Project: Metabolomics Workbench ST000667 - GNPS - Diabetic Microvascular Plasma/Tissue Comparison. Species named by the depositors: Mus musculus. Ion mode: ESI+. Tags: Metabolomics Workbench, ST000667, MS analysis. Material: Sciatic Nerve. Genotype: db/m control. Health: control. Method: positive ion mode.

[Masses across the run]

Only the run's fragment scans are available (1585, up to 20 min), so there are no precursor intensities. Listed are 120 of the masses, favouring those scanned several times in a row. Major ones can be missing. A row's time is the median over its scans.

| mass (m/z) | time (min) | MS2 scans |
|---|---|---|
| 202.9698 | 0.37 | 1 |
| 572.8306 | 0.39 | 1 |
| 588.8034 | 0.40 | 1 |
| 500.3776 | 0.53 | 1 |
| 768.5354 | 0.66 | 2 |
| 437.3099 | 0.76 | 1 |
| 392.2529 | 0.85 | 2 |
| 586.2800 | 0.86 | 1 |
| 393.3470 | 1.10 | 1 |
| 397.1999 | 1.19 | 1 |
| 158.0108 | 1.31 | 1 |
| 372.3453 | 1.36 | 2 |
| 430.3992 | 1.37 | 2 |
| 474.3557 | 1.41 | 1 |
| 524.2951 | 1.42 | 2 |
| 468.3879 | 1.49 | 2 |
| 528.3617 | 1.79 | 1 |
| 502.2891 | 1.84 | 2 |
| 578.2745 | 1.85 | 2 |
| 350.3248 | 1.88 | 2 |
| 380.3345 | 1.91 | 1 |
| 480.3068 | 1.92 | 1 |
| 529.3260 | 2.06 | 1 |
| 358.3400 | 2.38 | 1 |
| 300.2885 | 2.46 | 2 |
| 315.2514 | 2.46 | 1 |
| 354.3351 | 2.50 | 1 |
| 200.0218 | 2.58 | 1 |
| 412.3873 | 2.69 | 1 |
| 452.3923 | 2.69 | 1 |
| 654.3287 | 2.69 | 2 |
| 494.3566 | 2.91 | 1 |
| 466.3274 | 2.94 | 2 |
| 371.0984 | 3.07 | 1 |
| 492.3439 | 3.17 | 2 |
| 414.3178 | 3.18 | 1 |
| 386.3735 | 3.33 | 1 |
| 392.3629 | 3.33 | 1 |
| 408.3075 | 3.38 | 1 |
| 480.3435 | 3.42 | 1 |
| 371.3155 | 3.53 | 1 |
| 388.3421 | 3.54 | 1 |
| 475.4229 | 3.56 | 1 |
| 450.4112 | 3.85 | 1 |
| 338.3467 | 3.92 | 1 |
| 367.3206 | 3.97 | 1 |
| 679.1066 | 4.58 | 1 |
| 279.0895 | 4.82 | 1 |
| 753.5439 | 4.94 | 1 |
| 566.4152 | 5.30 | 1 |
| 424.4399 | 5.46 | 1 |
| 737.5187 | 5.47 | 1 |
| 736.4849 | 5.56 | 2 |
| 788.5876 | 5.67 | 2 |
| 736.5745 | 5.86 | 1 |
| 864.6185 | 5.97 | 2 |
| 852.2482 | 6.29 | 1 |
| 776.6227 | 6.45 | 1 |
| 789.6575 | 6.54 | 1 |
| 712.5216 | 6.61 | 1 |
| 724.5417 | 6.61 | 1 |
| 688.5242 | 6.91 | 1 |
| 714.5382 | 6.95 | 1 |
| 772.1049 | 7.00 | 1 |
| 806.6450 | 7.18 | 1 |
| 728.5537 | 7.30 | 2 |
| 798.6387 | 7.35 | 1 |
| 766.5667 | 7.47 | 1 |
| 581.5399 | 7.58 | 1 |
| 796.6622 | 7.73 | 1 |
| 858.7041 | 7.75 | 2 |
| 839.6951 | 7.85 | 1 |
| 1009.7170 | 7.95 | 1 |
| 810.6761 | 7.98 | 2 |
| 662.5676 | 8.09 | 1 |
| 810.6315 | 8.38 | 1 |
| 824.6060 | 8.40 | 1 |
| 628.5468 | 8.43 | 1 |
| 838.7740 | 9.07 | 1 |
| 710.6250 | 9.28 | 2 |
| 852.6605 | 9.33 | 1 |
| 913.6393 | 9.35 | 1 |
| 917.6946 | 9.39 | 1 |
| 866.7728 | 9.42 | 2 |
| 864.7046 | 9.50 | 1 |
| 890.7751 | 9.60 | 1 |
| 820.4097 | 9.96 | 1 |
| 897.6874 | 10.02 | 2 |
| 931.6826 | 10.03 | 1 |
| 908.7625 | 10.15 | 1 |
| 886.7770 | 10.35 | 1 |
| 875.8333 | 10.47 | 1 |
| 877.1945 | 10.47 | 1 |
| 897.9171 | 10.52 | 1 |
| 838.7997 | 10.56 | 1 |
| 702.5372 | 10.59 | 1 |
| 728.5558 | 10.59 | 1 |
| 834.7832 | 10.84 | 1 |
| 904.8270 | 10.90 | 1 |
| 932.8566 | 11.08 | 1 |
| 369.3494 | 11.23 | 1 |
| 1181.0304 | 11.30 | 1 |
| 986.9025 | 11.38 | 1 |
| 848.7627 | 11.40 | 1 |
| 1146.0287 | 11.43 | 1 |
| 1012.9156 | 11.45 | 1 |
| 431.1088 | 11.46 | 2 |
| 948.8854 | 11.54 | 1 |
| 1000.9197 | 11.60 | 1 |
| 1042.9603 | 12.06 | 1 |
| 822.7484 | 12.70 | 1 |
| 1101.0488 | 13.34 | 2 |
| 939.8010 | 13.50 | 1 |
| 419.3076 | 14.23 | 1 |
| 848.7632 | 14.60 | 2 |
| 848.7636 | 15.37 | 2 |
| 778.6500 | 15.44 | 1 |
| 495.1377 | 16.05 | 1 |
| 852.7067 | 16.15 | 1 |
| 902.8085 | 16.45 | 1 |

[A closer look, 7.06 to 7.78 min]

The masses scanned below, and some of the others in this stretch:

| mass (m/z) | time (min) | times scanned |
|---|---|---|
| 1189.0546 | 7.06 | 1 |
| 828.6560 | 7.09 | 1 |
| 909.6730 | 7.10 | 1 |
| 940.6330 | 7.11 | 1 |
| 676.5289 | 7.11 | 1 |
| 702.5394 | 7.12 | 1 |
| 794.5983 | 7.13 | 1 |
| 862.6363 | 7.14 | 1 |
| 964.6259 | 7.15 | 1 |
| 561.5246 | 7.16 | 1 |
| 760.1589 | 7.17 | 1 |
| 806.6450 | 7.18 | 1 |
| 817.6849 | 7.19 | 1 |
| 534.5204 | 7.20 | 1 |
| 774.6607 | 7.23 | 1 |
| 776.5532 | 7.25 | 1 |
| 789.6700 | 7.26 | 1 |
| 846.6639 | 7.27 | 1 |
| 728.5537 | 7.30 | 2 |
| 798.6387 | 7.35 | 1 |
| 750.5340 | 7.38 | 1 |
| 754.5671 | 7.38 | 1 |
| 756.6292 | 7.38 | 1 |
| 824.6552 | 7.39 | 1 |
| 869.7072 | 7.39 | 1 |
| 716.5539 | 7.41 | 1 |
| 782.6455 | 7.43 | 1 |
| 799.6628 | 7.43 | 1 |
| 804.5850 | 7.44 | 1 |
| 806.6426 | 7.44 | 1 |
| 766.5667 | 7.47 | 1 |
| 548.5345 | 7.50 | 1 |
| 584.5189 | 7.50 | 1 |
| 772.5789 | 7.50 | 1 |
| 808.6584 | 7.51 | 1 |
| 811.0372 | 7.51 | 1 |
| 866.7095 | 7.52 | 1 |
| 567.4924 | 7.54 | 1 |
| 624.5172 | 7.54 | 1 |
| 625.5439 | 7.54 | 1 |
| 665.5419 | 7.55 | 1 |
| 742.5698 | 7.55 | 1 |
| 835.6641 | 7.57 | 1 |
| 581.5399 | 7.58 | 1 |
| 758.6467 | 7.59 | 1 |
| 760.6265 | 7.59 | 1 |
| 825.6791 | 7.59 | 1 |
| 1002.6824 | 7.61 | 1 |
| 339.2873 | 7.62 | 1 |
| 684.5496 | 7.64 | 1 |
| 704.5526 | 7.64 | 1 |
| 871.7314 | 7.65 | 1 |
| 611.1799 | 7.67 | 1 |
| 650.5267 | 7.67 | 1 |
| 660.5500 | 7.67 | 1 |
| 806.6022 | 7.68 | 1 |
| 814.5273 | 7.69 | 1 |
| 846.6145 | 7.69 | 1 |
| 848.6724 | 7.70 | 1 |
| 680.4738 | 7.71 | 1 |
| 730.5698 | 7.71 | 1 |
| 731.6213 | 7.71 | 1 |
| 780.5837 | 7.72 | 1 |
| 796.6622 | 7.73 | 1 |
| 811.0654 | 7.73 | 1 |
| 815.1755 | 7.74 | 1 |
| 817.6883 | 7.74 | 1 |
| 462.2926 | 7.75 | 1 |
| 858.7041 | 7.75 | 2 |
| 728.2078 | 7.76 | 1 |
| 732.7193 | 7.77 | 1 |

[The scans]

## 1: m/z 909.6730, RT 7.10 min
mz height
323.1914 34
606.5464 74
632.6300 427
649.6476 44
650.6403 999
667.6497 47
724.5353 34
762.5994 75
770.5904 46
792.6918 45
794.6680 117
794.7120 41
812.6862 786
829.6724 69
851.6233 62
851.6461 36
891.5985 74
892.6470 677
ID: Likely formula C48H93NO11S ([M+NH4]+, ion C48H97N2O11S+). Estimated probability 0.85.
Assigned peaks: 606.5464: C38H72NO4+; 792.6918: C45H94NO9+; 794.6680: C44H92NO10+; 851.6233: C46H91O11S+ (loss of C2H6N2)

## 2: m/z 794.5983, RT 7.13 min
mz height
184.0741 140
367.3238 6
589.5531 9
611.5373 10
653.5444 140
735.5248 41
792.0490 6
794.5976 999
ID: [M+H]+ of PC O-38:5, C46H84NO7P (rule-based lipid annotation). Sum composition; the individual chains are not resolved.
Assigned peaks: 184.0741: C5H15NO4P+; 589.5531: C39H73O3+

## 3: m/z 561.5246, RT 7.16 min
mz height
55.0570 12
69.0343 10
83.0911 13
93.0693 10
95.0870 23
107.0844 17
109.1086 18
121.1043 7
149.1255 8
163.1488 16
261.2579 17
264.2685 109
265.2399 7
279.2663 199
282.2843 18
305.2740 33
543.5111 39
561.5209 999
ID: By mass alone: 163.1488 C12H19+, 69.0343 C4H5O+. No confident formula. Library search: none.

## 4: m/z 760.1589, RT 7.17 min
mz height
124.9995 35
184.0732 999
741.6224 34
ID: Reads as siloxane background ion. This scan alone may not settle the call. Estimated probability 0.88.

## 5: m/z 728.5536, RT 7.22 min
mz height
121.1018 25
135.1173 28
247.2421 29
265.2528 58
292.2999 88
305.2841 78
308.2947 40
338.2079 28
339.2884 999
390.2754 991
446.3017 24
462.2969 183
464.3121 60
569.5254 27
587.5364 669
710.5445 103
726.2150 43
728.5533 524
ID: PE O-36:3, C41H78NO7P, [M+H]+ (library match). Sum composition; the individual chains are not resolved.
Assigned peaks: 121.1018: C9H13+; 135.1173: C10H15+; 265.2528: C18H33O+; 292.2999: C20H38N+; 305.2841: C21H37O+; 308.2947: C20H38NO+; 339.2884: C21H39O3+; 390.2754: C20H41NO4P+; 446.3017: C23H45NO5P+; 462.2969: C23H45NO6P+; 464.3121: C23H47NO6P+; 710.5445: C41H77NO6P+ (loss of H2O); 728.5533: precursor

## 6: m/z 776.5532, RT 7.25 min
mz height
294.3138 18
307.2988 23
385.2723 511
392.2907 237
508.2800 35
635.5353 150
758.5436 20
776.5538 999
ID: A weak lead: PE O-40:7, C45H78NO7P, [M+H]+. Estimated probability 0.51.
Assigned peaks: 307.2988: C21H39O+; 392.2907: C20H43NO4P+; 508.2800: C27H43NO6P+; 776.5538: precursor

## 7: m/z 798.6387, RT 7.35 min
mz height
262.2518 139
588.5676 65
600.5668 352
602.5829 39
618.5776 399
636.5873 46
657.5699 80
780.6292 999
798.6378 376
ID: Composition C46H88NO9+; not identified further.

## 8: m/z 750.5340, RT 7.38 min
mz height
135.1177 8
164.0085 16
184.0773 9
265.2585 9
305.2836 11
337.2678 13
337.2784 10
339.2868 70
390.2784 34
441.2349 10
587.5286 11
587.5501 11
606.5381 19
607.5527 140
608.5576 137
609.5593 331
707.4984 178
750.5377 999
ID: Appears at about the same time as scan 5, and together they fit one molecule, C41H78NO7P, as [M+H]+ there and [M+Na]+ here. A weak lead: PE O-36:3, C41H78NO7P, [M+Na]+. Estimated probability 0.63.
Assigned peaks: 164.0085: C2H8NNaO4P+; 339.2868: C19H40NaO3+; 609.5593: C40H74NaO2+; 707.4984: C39H73NaO7P+ (loss of C2H5N); 750.5377: precursor

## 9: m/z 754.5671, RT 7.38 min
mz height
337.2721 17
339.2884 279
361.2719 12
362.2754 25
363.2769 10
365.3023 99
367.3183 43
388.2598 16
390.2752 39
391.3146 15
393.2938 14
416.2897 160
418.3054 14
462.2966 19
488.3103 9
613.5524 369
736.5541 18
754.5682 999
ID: Neutral losses: C2H8NO4P to 613.5524. Tentative formulas, best first: C41H82NNaO7P+, score 0.56. Top candidate: [M+Na]+ of C41H82NO7P. If C41H82NNaO7P+: assigned ions: 613.5524 C39H74NaO3+, 416.2897 C20H44NNaO4P+, 367.3183 C21H44NaO3+, 365.3023 C21H42NaO3+. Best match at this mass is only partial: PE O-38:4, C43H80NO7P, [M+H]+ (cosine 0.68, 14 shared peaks). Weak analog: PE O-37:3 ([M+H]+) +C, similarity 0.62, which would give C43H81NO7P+.

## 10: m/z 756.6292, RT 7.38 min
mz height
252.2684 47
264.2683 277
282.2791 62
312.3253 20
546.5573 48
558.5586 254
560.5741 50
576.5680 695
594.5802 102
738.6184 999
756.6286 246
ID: Composition C44H86NO8+; not identified further. Estimated probability 1.00. Class: Sphingolipids.
Assigned peaks: 252.2684: C17H34N+; 264.2683: C18H34N+; 282.2791: C18H36NO+; 558.5586: C38H72NO+; 560.5741: C38H74NO+; 576.5680: C42H72+•; 594.5802: C38H76NO3+; 756.6286: precursor

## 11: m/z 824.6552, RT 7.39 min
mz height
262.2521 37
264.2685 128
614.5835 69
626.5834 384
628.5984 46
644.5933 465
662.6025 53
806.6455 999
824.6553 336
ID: Composition C48H90NO9+; not identified further.

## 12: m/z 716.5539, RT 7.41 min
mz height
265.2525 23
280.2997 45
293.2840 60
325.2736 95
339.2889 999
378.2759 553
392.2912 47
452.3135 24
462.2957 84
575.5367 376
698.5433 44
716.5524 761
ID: Level 3: C40H78NO7P | [M+H]+ | PE O-35:2 or isomer. Sum composition; the individual chains are not resolved.
Assigned peaks: 280.2997: C19H38N+; 293.2840: C20H37O+; 325.2736: C20H37O3+; 339.2889: C21H39O3+; 378.2759: C19H41NO4P+; 716.5524: precursor

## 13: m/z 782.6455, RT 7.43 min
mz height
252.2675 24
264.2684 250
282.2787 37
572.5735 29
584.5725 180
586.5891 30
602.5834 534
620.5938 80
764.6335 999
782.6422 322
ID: Composition C46H88NO8+; not identified further.

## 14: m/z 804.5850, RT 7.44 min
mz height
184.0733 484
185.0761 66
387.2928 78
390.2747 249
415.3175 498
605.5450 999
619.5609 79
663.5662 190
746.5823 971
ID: Composition C47H83NO7P+; not identified further. Estimated probability 0.97. Class: Glycerophospholipids.
Assigned peaks: 184.0733: C5H15NO4P+; 390.2747: C20H41NO4P+; 746.5823: C45H81NO5P+ (loss of C2H2O2)

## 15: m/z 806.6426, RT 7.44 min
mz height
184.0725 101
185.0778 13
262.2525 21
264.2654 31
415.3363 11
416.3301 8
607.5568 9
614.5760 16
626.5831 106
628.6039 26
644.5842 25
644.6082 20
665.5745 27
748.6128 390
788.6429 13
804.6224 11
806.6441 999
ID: Tentative composition C46H89NNaO8+.

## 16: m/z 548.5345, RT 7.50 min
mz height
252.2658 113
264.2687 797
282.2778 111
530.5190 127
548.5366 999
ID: Likely formula C36H71NO3 ([M+H-H2O]+, ion C36H70NO2+). Estimated probability 0.97. Class: Sphingolipids.
Assigned peaks: 264.2687: C18H34N+; 282.2778: C18H36NO+; 548.5366: precursor

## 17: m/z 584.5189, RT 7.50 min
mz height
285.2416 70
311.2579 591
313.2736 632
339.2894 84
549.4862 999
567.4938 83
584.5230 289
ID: DG 16:0_16:1, C35H66O5, [M+NH4]+; diacylglycerol by its class-specific fragments. Double-bond positions are not determined.
Assigned peaks: 285.2416: C17H33O3+; 311.2579: C19H35O3+; 313.2736: C19H37O3+; 339.2894: C21H39O3+; 549.4862: C35H65O4+ (loss of H2O + NH3); 584.5230: precursor

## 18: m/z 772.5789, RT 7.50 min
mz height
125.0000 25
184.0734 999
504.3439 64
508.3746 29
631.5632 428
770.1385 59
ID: Composition C43H83NO8P+; not identified further. Estimated probability 1.00. Class: Glycerophospholipids.
Assigned peaks: 184.0734: C5H15NO4P+; 504.3439: C26H51NO6P+; 631.5632: C41H75O4+

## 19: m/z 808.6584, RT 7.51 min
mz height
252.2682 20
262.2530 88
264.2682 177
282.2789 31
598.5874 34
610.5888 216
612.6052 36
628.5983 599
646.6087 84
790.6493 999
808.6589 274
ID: Composition C48H90NO8+; not identified further.

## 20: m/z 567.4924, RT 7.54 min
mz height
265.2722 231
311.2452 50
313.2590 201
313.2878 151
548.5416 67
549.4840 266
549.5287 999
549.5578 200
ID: Comes out with scan 17, and the two masses fit one molecule, C35H66O5, as [M+NH4]+ there and [M+H]+ here. That would make the ion C35H67O5+.

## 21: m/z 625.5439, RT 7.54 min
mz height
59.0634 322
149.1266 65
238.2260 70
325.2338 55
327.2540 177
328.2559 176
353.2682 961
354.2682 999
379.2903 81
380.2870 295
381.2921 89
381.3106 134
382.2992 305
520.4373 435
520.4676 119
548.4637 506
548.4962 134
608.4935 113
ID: Tentative composition C37H73N2O5+. Another ion of the same compound would help confirm this.

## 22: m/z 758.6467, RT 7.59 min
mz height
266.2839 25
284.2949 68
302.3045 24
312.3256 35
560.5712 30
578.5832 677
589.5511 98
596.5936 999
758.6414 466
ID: Composition C44H88NO8+; not identified further. Estimated probability 0.99. Class: Sphingolipids.
Assigned peaks: 284.2949: C18H38NO+; 578.5832: C42H74+•; 596.5936: C42H76O+•

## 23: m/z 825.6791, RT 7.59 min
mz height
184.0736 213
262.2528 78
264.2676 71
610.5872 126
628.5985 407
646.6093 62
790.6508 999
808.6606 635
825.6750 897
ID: Neutral losses: NH3 to 808.6606, H2O + NH3 to 790.6508. No confident formula. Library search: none.

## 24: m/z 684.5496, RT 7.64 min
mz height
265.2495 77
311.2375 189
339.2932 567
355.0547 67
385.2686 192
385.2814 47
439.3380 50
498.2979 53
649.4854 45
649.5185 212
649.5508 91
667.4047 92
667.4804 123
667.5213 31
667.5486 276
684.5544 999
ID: Composition C43H74NO5+; not identified further. Estimated probability 0.95. Class: Glycerolipids. This scan alone may not settle the call.
Assigned peaks: 311.2375: C22H31O+; 339.2932: C24H37N+•; 649.5185: C43H69O4+ (loss of H2O + NH3); 684.5544: precursor

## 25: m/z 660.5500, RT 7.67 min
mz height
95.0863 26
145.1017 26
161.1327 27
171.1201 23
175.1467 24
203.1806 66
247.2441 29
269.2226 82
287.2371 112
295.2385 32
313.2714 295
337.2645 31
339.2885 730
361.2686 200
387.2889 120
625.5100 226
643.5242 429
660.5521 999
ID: Composition C41H74NO5+; not identified further.

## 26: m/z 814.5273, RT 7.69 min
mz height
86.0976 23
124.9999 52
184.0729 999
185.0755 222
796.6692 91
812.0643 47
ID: Tentative composition C47H77NO8P+.
Assigned peaks: 124.9999: C2H6O4P+; 184.0729: C5H15NO4P+

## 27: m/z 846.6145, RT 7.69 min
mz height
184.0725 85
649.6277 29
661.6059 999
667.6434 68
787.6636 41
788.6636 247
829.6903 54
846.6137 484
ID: Composition C46H89NO10P+; not identified further. Estimated probability 1.00. Class: Glycerophospholipids.
Assigned peaks: 184.0725: C5H15NO4P+; 846.6137: precursor

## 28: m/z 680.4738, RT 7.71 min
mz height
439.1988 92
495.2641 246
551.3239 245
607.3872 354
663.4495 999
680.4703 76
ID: Tentative composition C42H67NO4P+. This scan alone may not settle the call.

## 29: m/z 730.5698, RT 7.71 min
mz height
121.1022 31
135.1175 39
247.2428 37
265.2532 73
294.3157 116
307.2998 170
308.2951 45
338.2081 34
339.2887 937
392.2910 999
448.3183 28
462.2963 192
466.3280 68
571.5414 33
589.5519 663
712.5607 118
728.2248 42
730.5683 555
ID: Tentative: PE O-36:2 (C41H80NO7P, [M+H]+). Only the total of carbons and double bonds is known.
Assigned peaks: 121.1022: C9H13+; 135.1175: C10H15+; 247.2428: C18H31+; 265.2532: C18H33O+; 294.3157: C20H40N+; 307.2998: C21H39O+; 308.2951: C20H38NO+; 339.2887: C21H39O3+; 392.2910: C20H43NO4P+; 462.2963: C23H45NO6P+; 730.5683: precursor

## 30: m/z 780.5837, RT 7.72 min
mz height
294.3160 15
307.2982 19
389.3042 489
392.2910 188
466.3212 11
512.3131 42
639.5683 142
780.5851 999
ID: A weak lead: PE O-40:5, C45H82NO7P, [M+H]+. Estimated probability 0.52.
Assigned peaks: 389.3042: C25H41O3+; 392.2910: C20H43NO4P+; 512.3131: C27H47NO6P+; 639.5683: C43H75O3+; 780.5851: precursor

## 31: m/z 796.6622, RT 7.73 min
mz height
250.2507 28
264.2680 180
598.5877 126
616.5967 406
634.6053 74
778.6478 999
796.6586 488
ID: Composition C47H90NO8+; not identified further.

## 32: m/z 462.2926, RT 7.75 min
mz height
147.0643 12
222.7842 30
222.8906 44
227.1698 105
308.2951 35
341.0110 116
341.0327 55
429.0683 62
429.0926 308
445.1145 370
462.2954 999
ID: Reads as siloxane background ion. This scan alone may not settle the call. Estimated probability 0.85.

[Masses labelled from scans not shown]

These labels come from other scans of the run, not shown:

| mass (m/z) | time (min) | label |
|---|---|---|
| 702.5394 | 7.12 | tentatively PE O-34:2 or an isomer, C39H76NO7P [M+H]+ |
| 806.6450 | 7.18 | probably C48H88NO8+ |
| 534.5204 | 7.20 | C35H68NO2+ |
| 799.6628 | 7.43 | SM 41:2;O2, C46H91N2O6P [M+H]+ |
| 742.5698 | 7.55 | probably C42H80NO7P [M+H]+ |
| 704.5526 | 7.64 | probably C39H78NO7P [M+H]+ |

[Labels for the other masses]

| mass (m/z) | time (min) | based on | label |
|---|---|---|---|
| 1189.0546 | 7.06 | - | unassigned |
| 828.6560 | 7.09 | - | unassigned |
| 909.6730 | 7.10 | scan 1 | probably C48H93NO11S [M+NH4]+ |
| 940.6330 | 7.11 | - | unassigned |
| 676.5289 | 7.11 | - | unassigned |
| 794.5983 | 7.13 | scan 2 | PC O-38:5, C46H84NO7P [M+H]+ |
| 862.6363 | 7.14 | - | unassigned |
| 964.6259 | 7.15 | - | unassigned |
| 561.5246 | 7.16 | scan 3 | unassigned |
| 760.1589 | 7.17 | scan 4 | probably a siloxane background ion |
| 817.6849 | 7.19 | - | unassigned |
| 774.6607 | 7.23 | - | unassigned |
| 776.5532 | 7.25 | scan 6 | tentatively PE O-40:7, C45H78NO7P [M+H]+ |
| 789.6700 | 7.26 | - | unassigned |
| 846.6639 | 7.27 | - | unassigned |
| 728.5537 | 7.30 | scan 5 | putatively PE O-36:3, C41H78NO7P [M+H]+ |
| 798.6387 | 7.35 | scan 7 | probably C46H88NO9+ |
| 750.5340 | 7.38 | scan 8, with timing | probably [M+Na]+ of the molecule that gives 728.5537 (putatively PE O-36:3) |
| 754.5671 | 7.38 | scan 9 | unassigned |
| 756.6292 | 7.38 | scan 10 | C44H86NO8+ |
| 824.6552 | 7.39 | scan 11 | probably C48H90NO9+ |
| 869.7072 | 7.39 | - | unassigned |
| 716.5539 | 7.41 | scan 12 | tentatively PE O-35:2 or an isomer, C40H78NO7P [M+H]+ |
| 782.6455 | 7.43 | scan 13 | probably C46H88NO8+ |
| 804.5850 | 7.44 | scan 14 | C47H83NO7P+ |
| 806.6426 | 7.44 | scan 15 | tentatively C46H89NNaO8+ |
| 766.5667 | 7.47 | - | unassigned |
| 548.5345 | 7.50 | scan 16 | probably C36H71NO3 [M+H-H2O]+ |
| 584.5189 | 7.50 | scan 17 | DG 16:0_16:1, C35H66O5 [M+NH4]+ |
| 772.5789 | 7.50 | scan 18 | C43H83NO8P+ |
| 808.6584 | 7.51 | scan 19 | probably C48H90NO8+ |
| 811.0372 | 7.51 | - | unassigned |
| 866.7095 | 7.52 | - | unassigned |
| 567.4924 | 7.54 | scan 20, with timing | probably [M+H]+ of the molecule that gives 584.5189 (DG 16:0_16:1) |
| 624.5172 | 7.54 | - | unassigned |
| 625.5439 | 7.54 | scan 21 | tentatively C37H73N2O5+ |
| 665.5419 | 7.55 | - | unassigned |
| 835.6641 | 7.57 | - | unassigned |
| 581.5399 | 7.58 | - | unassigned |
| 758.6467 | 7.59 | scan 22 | C44H88NO8+ |
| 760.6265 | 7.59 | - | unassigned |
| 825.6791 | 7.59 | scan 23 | unassigned |
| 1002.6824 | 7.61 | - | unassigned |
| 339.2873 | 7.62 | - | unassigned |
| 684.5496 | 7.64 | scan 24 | probably C43H74NO5+ |
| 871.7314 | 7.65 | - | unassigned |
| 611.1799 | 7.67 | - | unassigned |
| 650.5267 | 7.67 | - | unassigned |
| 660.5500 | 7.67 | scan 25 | probably C41H74NO5+ |
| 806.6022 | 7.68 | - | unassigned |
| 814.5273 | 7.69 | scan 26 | tentatively C47H77NO8P+ |
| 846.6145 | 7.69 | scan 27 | C46H89NO10P+ |
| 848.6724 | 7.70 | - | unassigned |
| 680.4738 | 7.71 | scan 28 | tentatively C42H67NO4P+ |
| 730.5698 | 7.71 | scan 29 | tentatively PE O-36:2 or an isomer, C41H80NO7P [M+H]+ |
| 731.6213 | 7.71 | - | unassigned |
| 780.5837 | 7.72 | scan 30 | tentatively PE O-40:5, C45H82NO7P [M+H]+ |
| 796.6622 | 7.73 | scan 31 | probably C47H90NO8+ |
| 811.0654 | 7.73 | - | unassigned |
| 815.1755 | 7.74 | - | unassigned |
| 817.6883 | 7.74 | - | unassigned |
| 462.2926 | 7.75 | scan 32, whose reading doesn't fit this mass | unassigned |
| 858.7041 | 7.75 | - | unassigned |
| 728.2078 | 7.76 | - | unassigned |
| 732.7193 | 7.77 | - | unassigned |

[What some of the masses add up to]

- At 7.30 min, 2 masses probably come from one molecule, putatively PE O-36:3 (C41H78NO7P): 728.5537 [M+H]+ and 750.5340 [M+Na]+.
- At 7.50 min, 2 masses probably come from one molecule, DG 16:0_16:1 (C35H66O5): 584.5189 [M+NH4]+ and 567.4924 [M+H]+.